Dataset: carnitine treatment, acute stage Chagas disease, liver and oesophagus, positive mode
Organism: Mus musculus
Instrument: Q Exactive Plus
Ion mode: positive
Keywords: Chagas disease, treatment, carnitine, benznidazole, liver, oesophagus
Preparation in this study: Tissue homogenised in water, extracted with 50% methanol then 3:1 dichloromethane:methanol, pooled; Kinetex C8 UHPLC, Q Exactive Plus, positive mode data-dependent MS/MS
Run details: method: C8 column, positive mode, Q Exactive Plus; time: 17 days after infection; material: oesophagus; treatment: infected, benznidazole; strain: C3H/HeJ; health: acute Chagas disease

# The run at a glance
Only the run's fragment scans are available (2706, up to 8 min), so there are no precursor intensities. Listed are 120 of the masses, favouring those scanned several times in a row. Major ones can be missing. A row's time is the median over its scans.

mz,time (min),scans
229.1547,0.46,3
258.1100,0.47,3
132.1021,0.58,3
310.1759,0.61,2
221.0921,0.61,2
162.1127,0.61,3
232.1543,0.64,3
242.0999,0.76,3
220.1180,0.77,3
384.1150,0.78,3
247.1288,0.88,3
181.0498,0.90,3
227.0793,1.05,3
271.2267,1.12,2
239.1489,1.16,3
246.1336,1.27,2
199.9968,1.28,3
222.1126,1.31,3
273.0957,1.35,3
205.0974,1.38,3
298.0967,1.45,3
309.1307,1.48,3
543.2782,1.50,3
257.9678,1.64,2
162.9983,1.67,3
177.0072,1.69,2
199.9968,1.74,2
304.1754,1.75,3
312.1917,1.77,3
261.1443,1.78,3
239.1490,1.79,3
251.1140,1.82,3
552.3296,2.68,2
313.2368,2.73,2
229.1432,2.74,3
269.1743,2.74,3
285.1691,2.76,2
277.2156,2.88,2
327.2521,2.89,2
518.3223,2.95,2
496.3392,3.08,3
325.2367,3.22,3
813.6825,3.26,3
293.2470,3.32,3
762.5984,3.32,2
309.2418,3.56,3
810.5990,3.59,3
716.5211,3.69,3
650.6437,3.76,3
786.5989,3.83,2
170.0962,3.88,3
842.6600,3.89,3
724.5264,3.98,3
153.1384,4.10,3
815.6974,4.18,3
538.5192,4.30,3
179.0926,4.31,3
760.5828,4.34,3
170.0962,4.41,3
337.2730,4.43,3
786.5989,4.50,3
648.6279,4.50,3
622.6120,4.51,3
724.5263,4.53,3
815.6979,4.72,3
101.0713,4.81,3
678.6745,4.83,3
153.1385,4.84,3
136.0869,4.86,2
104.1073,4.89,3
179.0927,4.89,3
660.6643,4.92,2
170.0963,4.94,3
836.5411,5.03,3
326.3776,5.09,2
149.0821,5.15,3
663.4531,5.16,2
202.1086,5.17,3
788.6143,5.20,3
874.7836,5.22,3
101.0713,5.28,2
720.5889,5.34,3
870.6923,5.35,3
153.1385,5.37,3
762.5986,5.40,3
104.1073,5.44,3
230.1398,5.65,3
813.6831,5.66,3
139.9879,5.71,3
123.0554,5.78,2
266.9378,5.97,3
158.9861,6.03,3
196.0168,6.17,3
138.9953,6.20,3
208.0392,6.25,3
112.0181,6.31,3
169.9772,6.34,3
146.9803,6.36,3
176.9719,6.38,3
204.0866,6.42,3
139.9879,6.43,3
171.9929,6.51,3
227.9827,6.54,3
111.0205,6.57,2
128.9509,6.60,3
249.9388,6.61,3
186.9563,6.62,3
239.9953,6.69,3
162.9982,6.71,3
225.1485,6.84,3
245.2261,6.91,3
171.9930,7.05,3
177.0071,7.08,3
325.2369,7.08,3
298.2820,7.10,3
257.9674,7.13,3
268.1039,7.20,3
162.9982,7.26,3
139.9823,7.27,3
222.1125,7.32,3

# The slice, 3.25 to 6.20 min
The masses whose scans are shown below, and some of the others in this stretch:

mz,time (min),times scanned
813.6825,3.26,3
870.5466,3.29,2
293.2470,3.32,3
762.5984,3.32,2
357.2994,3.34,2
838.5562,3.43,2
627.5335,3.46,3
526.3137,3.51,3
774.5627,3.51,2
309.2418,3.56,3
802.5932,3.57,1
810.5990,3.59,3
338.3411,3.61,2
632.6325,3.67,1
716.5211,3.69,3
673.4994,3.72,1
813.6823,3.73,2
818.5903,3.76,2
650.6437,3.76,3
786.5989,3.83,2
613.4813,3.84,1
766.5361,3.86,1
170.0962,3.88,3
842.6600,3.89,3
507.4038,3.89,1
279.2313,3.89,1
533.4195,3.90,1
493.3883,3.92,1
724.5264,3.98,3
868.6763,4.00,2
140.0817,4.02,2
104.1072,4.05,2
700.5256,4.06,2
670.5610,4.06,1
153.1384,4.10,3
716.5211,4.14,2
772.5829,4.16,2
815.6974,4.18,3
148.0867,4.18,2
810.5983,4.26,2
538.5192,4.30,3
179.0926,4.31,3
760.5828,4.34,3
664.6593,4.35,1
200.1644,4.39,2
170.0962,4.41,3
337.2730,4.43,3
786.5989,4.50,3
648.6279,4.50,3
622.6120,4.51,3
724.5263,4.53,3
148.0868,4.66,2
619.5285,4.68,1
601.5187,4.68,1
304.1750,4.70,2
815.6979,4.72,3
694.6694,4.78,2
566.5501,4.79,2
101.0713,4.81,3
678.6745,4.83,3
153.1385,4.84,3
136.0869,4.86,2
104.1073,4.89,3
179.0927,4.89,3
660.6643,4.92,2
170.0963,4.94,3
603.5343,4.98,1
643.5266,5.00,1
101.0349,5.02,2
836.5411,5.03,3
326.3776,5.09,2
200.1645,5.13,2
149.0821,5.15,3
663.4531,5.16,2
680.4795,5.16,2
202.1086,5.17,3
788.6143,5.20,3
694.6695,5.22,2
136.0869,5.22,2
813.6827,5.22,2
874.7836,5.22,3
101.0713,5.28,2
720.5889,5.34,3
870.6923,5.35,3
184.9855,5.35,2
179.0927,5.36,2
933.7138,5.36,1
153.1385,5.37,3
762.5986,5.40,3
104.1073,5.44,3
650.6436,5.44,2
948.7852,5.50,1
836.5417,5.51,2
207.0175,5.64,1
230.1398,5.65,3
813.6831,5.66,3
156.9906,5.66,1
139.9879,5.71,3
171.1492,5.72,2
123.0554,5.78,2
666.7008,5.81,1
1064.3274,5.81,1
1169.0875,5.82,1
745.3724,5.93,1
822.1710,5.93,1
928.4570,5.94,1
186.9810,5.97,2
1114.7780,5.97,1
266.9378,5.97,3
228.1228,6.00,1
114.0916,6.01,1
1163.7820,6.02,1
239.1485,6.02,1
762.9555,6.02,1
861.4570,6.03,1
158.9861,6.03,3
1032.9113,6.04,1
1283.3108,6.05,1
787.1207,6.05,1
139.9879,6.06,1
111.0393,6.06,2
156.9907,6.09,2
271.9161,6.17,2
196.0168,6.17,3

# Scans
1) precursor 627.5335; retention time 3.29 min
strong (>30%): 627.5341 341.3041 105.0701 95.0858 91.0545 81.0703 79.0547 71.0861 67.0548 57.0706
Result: Tentative composition C41H71O4+.
Peak assignments: 627.5341 C41H71O4+ precursor; 105.0701 C8H9+; 95.0858 C7H11+; 91.0545 C7H7+; 81.0703 C6H9+; 79.0547 C6H7+; 71.0861 C5H11+; 67.0548 C5H7+; 57.0706 C4H9+

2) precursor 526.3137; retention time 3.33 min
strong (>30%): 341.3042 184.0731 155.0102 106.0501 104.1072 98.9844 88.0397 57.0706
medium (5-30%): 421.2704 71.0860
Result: The ion is C24H49NO9P+. Likely class: Glycerophospholipids.
Peak assignments: 184.0731 C5H15NO4P+; 155.0102 C3H8O5P+; 106.0501 C3H8NO3+; 104.1072 C5H14NO+; 98.9844 H4O4P+; 88.0397 C3H6NO2+; 71.0860 C5H11+; 57.0706 C4H9+

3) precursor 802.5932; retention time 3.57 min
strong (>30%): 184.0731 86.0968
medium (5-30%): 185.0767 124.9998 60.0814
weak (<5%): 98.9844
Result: Lipid PC 36:2;O (C44H84NO9P, [M+H]+); chains and positions are not fixed.
Peak assignments: 184.0731 C5H15NO4P+; 124.9998 C2H6O4P+; 86.0968 C5H12N+; 60.0814 C3H10N+

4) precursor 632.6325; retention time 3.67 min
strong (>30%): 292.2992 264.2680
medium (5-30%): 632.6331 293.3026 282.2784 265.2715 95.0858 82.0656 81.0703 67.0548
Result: Lipid: Cer 42:1;O2 (C42H83NO3, [M+H-H2O]+).
Peak assignments: 632.6331 C42H82NO2+ precursor; 95.0858 C7H11+; 82.0656 C5H8N+; 81.0703 C6H9+; 67.0548 C5H7+

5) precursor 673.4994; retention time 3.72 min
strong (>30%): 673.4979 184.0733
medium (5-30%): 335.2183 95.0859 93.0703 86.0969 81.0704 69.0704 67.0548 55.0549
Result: Small ions: 95.0859 C7H11+, 93.0703 C7H9+, 86.0969 C5H12N+, 81.0704 C6H9+, 69.0704 C5H9+, 67.0548 C5H7+, 55.0549 C4H7+.

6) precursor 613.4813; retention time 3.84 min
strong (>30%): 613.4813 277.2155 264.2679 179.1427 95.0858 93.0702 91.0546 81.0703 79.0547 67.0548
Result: Small ions: 95.0858 C7H11+, 93.0702 C7H9+, 91.0546 C7H7+, 81.0703 C6H9+, 79.0547 C6H7+, 67.0548 C5H7+. Often a marker: 91.0546 (benzyl or tropylium); isomers are possible.

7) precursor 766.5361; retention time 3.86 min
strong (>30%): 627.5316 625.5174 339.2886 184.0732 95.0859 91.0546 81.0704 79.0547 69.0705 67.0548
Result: The ion is C43H77NO8P+.
Peak assignments: 184.0732 C5H15NO4P+; 95.0859 C7H11+; 91.0546 C7H7+; 81.0704 C6H9+; 79.0547 C6H7+; 69.0705 C5H9+; 67.0548 C5H7+

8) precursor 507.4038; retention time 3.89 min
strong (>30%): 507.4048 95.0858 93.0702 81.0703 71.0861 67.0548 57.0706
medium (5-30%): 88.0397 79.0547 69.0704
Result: Tentative composition C31H55O5+.
Peak assignments: 507.4048 C31H55O5+ precursor; 95.0858 C7H11+; 93.0702 C7H9+; 81.0703 C6H9+; 79.0547 C6H7+; 71.0861 C5H11+; 69.0704 C5H9+; 67.0548 C5H7+; 57.0706 C4H9+

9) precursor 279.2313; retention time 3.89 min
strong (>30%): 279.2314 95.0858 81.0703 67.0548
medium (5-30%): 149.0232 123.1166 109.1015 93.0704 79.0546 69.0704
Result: Tentatively the lipid FA 18:2;O (C18H32O3, [M+H-H2O]+).
Peak assignments: 279.2314 C18H31O2+ precursor; 123.1166 C9H15+ (loss of C9H16O2); 109.1015 C8H13+ (loss of C10H18O2); 95.0858 C7H11+ (loss of C11H20O2); 93.0704 C7H9+ (loss of C11H22O2); 81.0703 C6H9+ (loss of C12H22O2); 79.0546 C6H7+; 69.0704 C5H9+; 67.0548 C5H7+

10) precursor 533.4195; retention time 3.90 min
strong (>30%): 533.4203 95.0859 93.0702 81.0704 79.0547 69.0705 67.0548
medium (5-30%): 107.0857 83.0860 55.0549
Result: The ion is C33H57O5+.
Peak assignments: 533.4203 C33H57O5+ precursor; 107.0857 C8H11+; 95.0859 C7H11+; 93.0702 C7H9+; 83.0860 C6H11+; 81.0704 C6H9+; 79.0547 C6H7+; 69.0705 C5H9+; 67.0548 C5H7+; 55.0549 C4H7+

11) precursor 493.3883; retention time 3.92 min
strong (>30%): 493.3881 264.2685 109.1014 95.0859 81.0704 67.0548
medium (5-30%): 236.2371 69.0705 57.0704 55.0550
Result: The ion is C30H53O5+.
Peak assignments: 493.3881 C30H53O5+ precursor; 109.1014 C8H13+; 95.0859 C7H11+; 81.0704 C6H9+; 69.0705 C5H9+; 67.0548 C5H7+; 57.0704 C4H9+; 55.0550 C4H7+

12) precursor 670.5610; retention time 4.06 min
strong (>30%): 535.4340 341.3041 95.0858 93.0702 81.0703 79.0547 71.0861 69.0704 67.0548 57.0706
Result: The ion is C39H76NO7+.
Peak assignments: 95.0858 C7H11+; 93.0702 C7H9+; 81.0703 C6H9+; 79.0547 C6H7+; 71.0861 C5H11+; 69.0704 C5H9+; 67.0548 C5H7+; 57.0706 C4H9+

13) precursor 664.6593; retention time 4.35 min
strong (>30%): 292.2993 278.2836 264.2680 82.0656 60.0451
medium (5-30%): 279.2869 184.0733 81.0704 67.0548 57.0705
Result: [M+H]+ of Cer 43:1;O2, C43H85NO3 (rule-based lipid annotation).
Peak assignments: 292.2993 C20H38N+; 264.2680 C18H34N+; 82.0656 C5H8N+; 81.0704 C6H9+; 67.0548 C5H7+; 60.0451 C2H6NO+; 57.0705 C4H9+

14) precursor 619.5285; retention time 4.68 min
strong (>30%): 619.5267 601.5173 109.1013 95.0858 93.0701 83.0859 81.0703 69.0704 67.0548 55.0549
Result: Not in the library, but it fragments like DG 36:2 offset by -2.0157 = -H2. Likely C39H70O5, observed as [M+H]+. Probably two fewer hydrogens (one more ring or double bond); the site is not known. Treat the relationship as a lead only.
Peak assignments: 619.5267 C39H71O5+ precursor; 109.1013 C8H13+; 95.0858 C7H11+; 93.0701 C7H9+; 83.0859 C6H11+; 81.0703 C6H9+; 69.0704 C5H9+; 67.0548 C5H7+; 55.0549 C4H7+

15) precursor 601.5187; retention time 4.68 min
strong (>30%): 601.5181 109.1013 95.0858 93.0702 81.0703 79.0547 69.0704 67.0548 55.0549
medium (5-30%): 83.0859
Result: Elutes with scan 14, and together they fit one molecule, C39H70O5, as [M+H]+ there and [M+H-H2O]+ here. The ion is then C39H69O4+.
Peak assignments: 601.5181 C39H69O4+ precursor; 109.1013 C8H13+; 95.0858 C7H11+; 93.0702 C7H9+; 83.0859 C6H11+; 81.0703 C6H9+; 79.0547 C6H7+; 69.0704 C5H9+; 67.0548 C5H7+; 55.0549 C4H7+

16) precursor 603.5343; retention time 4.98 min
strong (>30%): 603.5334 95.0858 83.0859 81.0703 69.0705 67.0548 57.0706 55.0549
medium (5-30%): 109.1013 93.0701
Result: The ion is C39H71O4+.
Peak assignments: 603.5334 C39H71O4+ precursor; 109.1013 C8H13+; 95.0858 C7H11+; 93.0701 C7H9+; 83.0859 C6H11+; 81.0703 C6H9+; 69.0705 C5H9+; 67.0548 C5H7+; 57.0706 C4H9+; 55.0549 C4H7+

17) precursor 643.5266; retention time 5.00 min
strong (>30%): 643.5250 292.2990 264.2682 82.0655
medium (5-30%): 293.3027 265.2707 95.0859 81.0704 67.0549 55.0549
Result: Small ions: 95.0859 C7H11+, 82.0655 C5H8N+, 81.0704 C6H9+, 67.0549 C5H7+, 55.0549 C4H7+.

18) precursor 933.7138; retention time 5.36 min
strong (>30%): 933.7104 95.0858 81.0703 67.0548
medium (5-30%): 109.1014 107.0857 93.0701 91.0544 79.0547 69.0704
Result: Small ions: 109.1014 C8H13+, 107.0857 C8H11+, 95.0858 C7H11+, 93.0701 C7H9+, 91.0544 C7H7+, 81.0703 C6H9+, 79.0547 C6H7+, 69.0704 C5H9+, 67.0548 C5H7+. Often a marker: 91.0544 (benzyl or tropylium); isomers are possible.

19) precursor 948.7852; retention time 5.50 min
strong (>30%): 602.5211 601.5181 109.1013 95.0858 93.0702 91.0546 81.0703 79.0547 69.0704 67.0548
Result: Small ions: 109.1013 C8H13+, 95.0858 C7H11+, 93.0702 C7H9+, 91.0546 C7H7+, 81.0703 C6H9+, 79.0547 C6H7+, 69.0704 C5H9+, 67.0548 C5H7+. Often a marker: 91.0546 (benzyl or tropylium); isomers are possible.

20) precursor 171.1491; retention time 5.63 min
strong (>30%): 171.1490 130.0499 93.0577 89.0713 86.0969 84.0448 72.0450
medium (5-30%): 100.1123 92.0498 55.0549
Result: Tentative composition C9H19N2O+.
Peak assignments: 171.1490 C9H19N2O+ precursor; 100.1123 C6H14N+ (loss of C3H5NO); 93.0577 C6H7N+•; 92.0498 C6H6N+; 89.0713 C3H9N2O+ (loss of C6H10); 86.0969 C5H12N+ (loss of C4H7NO); 84.0448 C4H6NO+ (loss of C5H13N); 72.0450 C3H6NO+ (loss of C6H13N); 55.0549 C4H7+ (loss of C5H12N2O)

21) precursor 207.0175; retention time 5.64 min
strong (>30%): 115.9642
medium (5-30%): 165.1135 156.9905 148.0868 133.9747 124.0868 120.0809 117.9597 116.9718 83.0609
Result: Likely inorganic or metal-containing ion. A better scan would help confirm this.

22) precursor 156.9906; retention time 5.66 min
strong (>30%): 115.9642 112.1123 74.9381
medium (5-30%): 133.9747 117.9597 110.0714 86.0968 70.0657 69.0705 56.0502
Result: Likely inorganic or metal-containing ion. A better scan would help confirm this.

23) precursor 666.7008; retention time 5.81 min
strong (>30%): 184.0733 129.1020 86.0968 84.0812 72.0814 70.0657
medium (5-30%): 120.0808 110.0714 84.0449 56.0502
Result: Small ions: 120.0808 C8H10N+, 110.0714 C5H8N3+, 86.0968 C5H12N+, 84.0812 C5H10N+, 84.0449 C4H6NO+, 72.0814 C4H10N+, 70.0657 C4H8N+, 56.0502 C3H6N+. Often a marker: 120.0808 (phenylalanine immonium), 110.0714 (histidine immonium), 84.0812 (lysine or pipecolate immonium); isomers are possible.

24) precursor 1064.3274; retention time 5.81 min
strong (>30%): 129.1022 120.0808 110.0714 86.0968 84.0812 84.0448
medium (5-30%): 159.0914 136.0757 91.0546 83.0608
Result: Small ions: 159.0914 C10H11N2+, 120.0808 C8H10N+, 110.0714 C5H8N3+, 91.0546 C7H7+, 86.0968 C5H12N+, 84.0812 C5H10N+, 84.0448 C4H6NO+, 83.0608 C4H7N2+. Often a marker: 120.0808 (phenylalanine immonium), 110.0714 (histidine immonium), 84.0812 (lysine or pipecolate immonium); isomers are possible.

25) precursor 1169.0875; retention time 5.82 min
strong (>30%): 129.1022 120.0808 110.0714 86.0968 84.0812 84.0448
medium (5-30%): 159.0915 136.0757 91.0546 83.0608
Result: Small ions: 159.0915 C10H11N2+, 136.0757 C8H10NO+, 120.0808 C8H10N+, 110.0714 C5H8N3+, 91.0546 C7H7+, 86.0968 C5H12N+, 84.0812 C5H10N+, 84.0448 C4H6NO+, 83.0608 C4H7N2+. Often a marker: 136.0757 (tyrosine immonium), 120.0808 (phenylalanine immonium), 110.0714 (histidine immonium); isomers are possible.

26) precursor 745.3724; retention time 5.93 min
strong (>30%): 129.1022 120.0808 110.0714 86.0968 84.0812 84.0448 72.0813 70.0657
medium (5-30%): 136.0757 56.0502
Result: Small ions: 120.0808 C8H10N+, 110.0714 C5H8N3+, 86.0968 C5H12N+, 84.0812 C5H10N+, 84.0448 C4H6NO+, 72.0813 C4H10N+, 70.0657 C4H8N+, 56.0502 C3H6N+. Often a marker: 120.0808 (phenylalanine immonium), 110.0714 (histidine immonium), 84.0812 (lysine or pipecolate immonium); isomers are possible.

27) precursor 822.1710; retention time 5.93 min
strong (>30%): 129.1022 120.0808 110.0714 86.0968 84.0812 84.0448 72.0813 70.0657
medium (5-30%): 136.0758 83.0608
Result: Small ions: 136.0758 C8H10NO+, 120.0808 C8H10N+, 110.0714 C5H8N3+, 86.0968 C5H12N+, 84.0812 C5H10N+, 84.0448 C4H6NO+, 83.0608 C4H7N2+, 72.0813 C4H10N+, 70.0657 C4H8N+. Often a marker: 136.0758 (tyrosine immonium), 120.0808 (phenylalanine immonium), 110.0714 (histidine immonium); isomers are possible.

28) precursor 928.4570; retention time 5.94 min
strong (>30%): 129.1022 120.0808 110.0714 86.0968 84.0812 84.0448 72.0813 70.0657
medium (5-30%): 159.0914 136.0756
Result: Small ions: 159.0914 C10H11N2+, 120.0808 C8H10N+, 110.0714 C5H8N3+, 86.0968 C5H12N+, 84.0812 C5H10N+, 84.0448 C4H6NO+, 72.0813 C4H10N+, 70.0657 C4H8N+. Often a marker: 120.0808 (phenylalanine immonium), 110.0714 (histidine immonium), 86.0968 (leucine or isoleucine immonium); isomers are possible.

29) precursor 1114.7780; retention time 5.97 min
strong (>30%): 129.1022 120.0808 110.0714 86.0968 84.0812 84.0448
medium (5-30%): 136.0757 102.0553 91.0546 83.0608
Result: Small ions: 120.0808 C8H10N+, 110.0714 C5H8N3+, 102.0553 C4H8NO2+, 91.0546 C7H7+, 86.0968 C5H12N+, 84.0812 C5H10N+, 84.0448 C4H6NO+, 83.0608 C4H7N2+. Often a marker: 120.0808 (phenylalanine immonium), 110.0714 (histidine immonium), 86.0968 (leucine or isoleucine immonium); isomers are possible.

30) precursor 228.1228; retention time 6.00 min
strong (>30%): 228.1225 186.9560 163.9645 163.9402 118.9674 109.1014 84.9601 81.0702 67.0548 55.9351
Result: Tentative composition C11H18NO4+.
Peak assignments: 228.1225 C11H18NO4+ precursor; 109.1014 C8H13+ (loss of C3H5NO4); 81.0702 C6H9+ (loss of C5H9NO4); 67.0548 C5H7+ (loss of C6H11NO4)

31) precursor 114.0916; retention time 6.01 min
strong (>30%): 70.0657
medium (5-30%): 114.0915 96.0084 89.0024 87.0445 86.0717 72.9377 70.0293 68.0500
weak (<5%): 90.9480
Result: Likely formula C6H11NO ([M+H]+, ion C6H12NO+).
Ranked candidates: Aminocaproic acid, NCCCCCC(=O)O as [M+H-H2O]+ (0.07); 2,4,5-trimethyl-2,5-dihydro-1,3-oxazole, CC1=NC(C)OC1C as [M+H]+ (0.04); 2-[[(1E)-buta-1,3-dienyl]amino]ethanol, C=CC=CNCCO as [M+H]+ (0.03); something else (0.86)
Peak assignments: 114.0915 C6H12NO+ precursor; 70.0657 C4H8N+ (loss of C2H4O); 70.0293 C3H4NO+ (loss of C3H8); 68.0500 C4H6N+ (loss of C2H6O)

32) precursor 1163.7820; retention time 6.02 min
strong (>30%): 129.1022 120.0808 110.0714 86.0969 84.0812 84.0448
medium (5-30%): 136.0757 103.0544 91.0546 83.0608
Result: Small ions: 129.1022 C6H13N2O+, 120.0808 C8H10N+, 110.0714 C5H8N3+, 103.0544 C8H7+, 91.0546 C7H7+, 86.0969 C5H12N+, 84.0812 C5H10N+, 84.0448 C4H6NO+, 83.0608 C4H7N2+. Often a marker: 120.0808 (phenylalanine immonium), 110.0714 (histidine immonium), 91.0546 (benzyl or tropylium); isomers are possible.

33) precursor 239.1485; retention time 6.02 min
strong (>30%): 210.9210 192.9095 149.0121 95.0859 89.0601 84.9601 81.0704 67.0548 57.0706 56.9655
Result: Small ions: 95.0859 C7H11+, 89.0601 C4H9O2+, 81.0704 C6H9+, 67.0548 C5H7+, 57.0706 C4H9+. Often a marker: 89.0601 (polyethylene glycol unit); isomers are possible.

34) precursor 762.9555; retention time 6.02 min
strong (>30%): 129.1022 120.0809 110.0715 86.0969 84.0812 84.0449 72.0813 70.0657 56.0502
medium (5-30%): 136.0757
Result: Small ions: 136.0757 C8H10NO+, 129.1022 C6H13N2O+, 120.0809 C8H10N+, 110.0715 C5H8N3+, 86.0969 C5H12N+, 84.0812 C5H10N+, 84.0449 C4H6NO+, 72.0813 C4H10N+, 70.0657 C4H8N+, 56.0502 C3H6N+. Often a marker: 136.0757 (tyrosine immonium), 120.0809 (phenylalanine immonium), 110.0715 (histidine immonium); isomers are possible.

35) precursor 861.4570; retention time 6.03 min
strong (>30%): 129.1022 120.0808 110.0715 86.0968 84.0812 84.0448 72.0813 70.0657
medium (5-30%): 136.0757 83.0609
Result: Small ions: 136.0757 C8H10NO+, 120.0808 C8H10N+, 110.0715 C5H8N3+, 86.0968 C5H12N+, 84.0812 C5H10N+, 84.0448 C4H6NO+, 83.0609 C4H7N2+, 72.0813 C4H10N+, 70.0657 C4H8N+. Often a marker: 136.0757 (tyrosine immonium), 120.0808 (phenylalanine immonium), 110.0715 (histidine immonium); isomers are possible.

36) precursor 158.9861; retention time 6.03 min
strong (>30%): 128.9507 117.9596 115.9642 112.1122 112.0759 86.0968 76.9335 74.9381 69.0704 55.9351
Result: Likely inorganic or metal-containing ion. A better scan would help confirm this.

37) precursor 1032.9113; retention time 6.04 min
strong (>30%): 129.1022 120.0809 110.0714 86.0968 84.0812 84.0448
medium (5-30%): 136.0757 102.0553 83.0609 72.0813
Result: Small ions: 120.0809 C8H10N+, 110.0714 C5H8N3+, 102.0553 C4H8NO2+, 86.0968 C5H12N+, 84.0812 C5H10N+, 84.0448 C4H6NO+, 83.0609 C4H7N2+, 72.0813 C4H10N+. Often a marker: 120.0809 (phenylalanine immonium), 110.0714 (histidine immonium), 86.0968 (leucine or isoleucine immonium); isomers are possible.

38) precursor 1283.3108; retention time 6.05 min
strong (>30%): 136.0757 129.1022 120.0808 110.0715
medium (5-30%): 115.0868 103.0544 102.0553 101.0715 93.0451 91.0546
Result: Small ions: 136.0757 C8H10NO+, 120.0808 C8H10N+, 115.0868 C5H11N2O+, 110.0715 C5H8N3+, 103.0544 C8H7+, 102.0553 C4H8NO2+, 101.0715 C4H9N2O+, 93.0451 C5H5N2+, 91.0546 C7H7+. Often a marker: 136.0757 (tyrosine immonium), 120.0808 (phenylalanine immonium), 110.0715 (histidine immonium); isomers are possible.

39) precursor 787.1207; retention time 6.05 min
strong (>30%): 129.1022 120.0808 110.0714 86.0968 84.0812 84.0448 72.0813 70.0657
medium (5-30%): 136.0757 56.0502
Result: Small ions: 129.1022 C6H13N2O+, 120.0808 C8H10N+, 110.0714 C5H8N3+, 86.0968 C5H12N+, 84.0812 C5H10N+, 84.0448 C4H6NO+, 72.0813 C4H10N+, 70.0657 C4H8N+, 56.0502 C3H6N+. Often a marker: 120.0808 (phenylalanine immonium), 110.0714 (histidine immonium), 84.0812 (lysine or pipecolate immonium); isomers are possible.

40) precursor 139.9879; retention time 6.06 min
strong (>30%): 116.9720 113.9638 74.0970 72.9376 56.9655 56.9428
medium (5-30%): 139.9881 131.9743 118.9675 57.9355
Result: Likely inorganic or metal-containing ion.

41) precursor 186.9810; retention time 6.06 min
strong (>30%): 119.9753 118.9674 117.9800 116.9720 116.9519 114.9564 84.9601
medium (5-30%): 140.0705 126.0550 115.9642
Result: Likely inorganic or metal-containing ion.

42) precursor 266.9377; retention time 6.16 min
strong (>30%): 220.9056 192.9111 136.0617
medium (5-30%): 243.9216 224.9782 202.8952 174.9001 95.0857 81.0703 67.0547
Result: Likely inorganic or metal-containing ion. A better scan would help confirm this.

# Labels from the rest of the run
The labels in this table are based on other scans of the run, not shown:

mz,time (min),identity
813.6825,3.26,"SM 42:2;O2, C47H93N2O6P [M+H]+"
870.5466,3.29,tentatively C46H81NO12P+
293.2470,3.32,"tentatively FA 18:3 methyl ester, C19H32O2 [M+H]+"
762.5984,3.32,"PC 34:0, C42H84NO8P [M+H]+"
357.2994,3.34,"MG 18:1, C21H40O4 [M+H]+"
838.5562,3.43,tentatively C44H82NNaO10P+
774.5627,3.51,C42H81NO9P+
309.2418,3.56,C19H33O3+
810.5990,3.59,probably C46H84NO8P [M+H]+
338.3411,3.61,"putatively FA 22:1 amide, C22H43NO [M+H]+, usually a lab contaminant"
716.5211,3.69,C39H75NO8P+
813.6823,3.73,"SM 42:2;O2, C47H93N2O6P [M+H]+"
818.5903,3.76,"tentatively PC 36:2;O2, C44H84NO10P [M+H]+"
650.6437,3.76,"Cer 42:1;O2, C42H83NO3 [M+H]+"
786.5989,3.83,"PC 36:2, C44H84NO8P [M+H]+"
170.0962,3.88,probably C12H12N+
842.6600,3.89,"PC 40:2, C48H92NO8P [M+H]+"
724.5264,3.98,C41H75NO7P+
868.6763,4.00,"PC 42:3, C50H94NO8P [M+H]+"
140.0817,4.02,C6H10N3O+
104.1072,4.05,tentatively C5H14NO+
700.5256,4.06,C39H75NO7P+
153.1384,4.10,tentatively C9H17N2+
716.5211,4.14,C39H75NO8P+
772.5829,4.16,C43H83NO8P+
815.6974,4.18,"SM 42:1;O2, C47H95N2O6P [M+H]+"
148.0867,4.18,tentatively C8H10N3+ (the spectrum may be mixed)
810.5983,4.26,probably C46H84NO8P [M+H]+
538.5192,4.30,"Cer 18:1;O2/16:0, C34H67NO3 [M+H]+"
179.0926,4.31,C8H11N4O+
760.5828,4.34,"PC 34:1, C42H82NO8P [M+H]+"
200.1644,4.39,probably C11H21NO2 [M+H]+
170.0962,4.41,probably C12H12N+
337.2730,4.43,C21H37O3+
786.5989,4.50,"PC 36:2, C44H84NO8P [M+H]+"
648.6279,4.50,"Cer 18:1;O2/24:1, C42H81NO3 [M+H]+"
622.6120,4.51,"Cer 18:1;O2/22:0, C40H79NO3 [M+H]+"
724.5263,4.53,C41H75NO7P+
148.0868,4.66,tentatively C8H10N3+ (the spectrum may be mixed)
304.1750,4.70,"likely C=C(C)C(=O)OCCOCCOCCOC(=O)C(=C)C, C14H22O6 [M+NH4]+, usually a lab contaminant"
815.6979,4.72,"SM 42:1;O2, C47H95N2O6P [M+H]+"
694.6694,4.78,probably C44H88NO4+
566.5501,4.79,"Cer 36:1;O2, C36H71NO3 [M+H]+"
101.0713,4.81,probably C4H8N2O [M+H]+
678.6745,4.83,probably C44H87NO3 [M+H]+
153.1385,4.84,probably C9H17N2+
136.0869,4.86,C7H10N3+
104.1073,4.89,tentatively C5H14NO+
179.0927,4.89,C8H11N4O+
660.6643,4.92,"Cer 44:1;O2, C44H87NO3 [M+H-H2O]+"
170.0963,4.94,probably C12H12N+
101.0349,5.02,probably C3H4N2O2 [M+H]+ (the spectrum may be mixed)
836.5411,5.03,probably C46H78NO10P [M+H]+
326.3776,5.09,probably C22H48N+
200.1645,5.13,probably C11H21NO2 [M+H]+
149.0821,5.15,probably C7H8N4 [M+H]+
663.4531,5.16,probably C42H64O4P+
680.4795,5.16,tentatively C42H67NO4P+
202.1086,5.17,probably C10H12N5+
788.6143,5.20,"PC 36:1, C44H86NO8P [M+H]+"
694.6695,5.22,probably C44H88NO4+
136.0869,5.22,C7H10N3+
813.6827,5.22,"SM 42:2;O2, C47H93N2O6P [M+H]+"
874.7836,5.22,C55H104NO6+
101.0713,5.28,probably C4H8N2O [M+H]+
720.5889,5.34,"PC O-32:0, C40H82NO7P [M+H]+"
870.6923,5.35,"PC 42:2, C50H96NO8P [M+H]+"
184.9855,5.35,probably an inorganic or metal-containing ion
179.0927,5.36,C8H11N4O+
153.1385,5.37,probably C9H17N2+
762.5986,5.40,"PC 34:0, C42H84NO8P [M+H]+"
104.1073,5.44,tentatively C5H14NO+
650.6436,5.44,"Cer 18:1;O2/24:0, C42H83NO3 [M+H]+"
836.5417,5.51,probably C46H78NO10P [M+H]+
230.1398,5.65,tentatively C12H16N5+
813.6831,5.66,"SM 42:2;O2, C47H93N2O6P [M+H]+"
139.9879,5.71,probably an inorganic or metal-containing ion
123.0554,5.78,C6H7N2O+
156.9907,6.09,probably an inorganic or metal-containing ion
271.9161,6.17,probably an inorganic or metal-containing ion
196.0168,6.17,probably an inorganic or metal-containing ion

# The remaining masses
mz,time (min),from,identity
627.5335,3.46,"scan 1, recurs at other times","tentatively C41H71O4+ (perhaps background, or a peak's tail)"
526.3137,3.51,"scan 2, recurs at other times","C24H49NO9P+ (perhaps background, or a peak's tail)"
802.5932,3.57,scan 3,"PC 36:2;O, C44H84NO9P [M+H]+"
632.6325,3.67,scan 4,"Cer 42:1;O2, C42H83NO3 [M+H-H2O]+"
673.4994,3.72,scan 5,unknown
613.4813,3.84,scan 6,unknown
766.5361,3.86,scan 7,C43H77NO8P+
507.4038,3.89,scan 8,tentatively C31H55O5+
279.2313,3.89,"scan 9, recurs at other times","tentatively FA 18:2;O, C18H32O3 [M+H-H2O]+ (perhaps background, or a peak's tail)"
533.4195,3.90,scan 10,C33H57O5+
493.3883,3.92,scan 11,C30H53O5+
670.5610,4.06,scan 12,C39H76NO7+
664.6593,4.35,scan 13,"Cer 43:1;O2, C43H85NO3 [M+H]+"
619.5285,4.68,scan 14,probably C39H70O5 [M+H]+
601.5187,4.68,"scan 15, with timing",probably [M+H-H2O]+ of the molecule that gives 619.5285 (C39H70O5)
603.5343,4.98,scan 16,C39H71O4+
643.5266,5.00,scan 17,unknown
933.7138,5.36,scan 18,unknown
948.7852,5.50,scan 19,unknown
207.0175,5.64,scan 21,probably an inorganic or metal-containing ion
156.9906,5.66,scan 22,probably an inorganic or metal-containing ion
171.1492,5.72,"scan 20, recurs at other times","tentatively C9H19N2O+ (perhaps background, or a peak's tail)"
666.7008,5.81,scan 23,unknown
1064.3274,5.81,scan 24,unknown
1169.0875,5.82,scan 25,unknown
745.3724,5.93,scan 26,unknown
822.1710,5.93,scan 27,unknown
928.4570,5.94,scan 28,unknown
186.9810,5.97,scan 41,probably an inorganic or metal-containing ion
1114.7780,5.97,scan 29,unknown
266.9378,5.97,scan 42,probably an inorganic or metal-containing ion
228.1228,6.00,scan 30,tentatively C11H18NO4+
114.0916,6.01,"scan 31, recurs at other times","probably C6H11NO [M+H]+ (perhaps background, or a peak's tail)"
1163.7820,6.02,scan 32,unknown
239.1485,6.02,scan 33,unknown
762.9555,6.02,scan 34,unknown
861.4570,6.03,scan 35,unknown
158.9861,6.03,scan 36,probably an inorganic or metal-containing ion
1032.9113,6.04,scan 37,unknown
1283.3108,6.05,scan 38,unknown
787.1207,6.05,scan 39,unknown
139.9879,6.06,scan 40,probably an inorganic or metal-containing ion
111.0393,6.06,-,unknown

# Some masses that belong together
- At 4.68 min, 2 masses probably come from one molecule, C39H70O5: 619.5285 [M+H]+ and 601.5187 [M+H-H2O]+.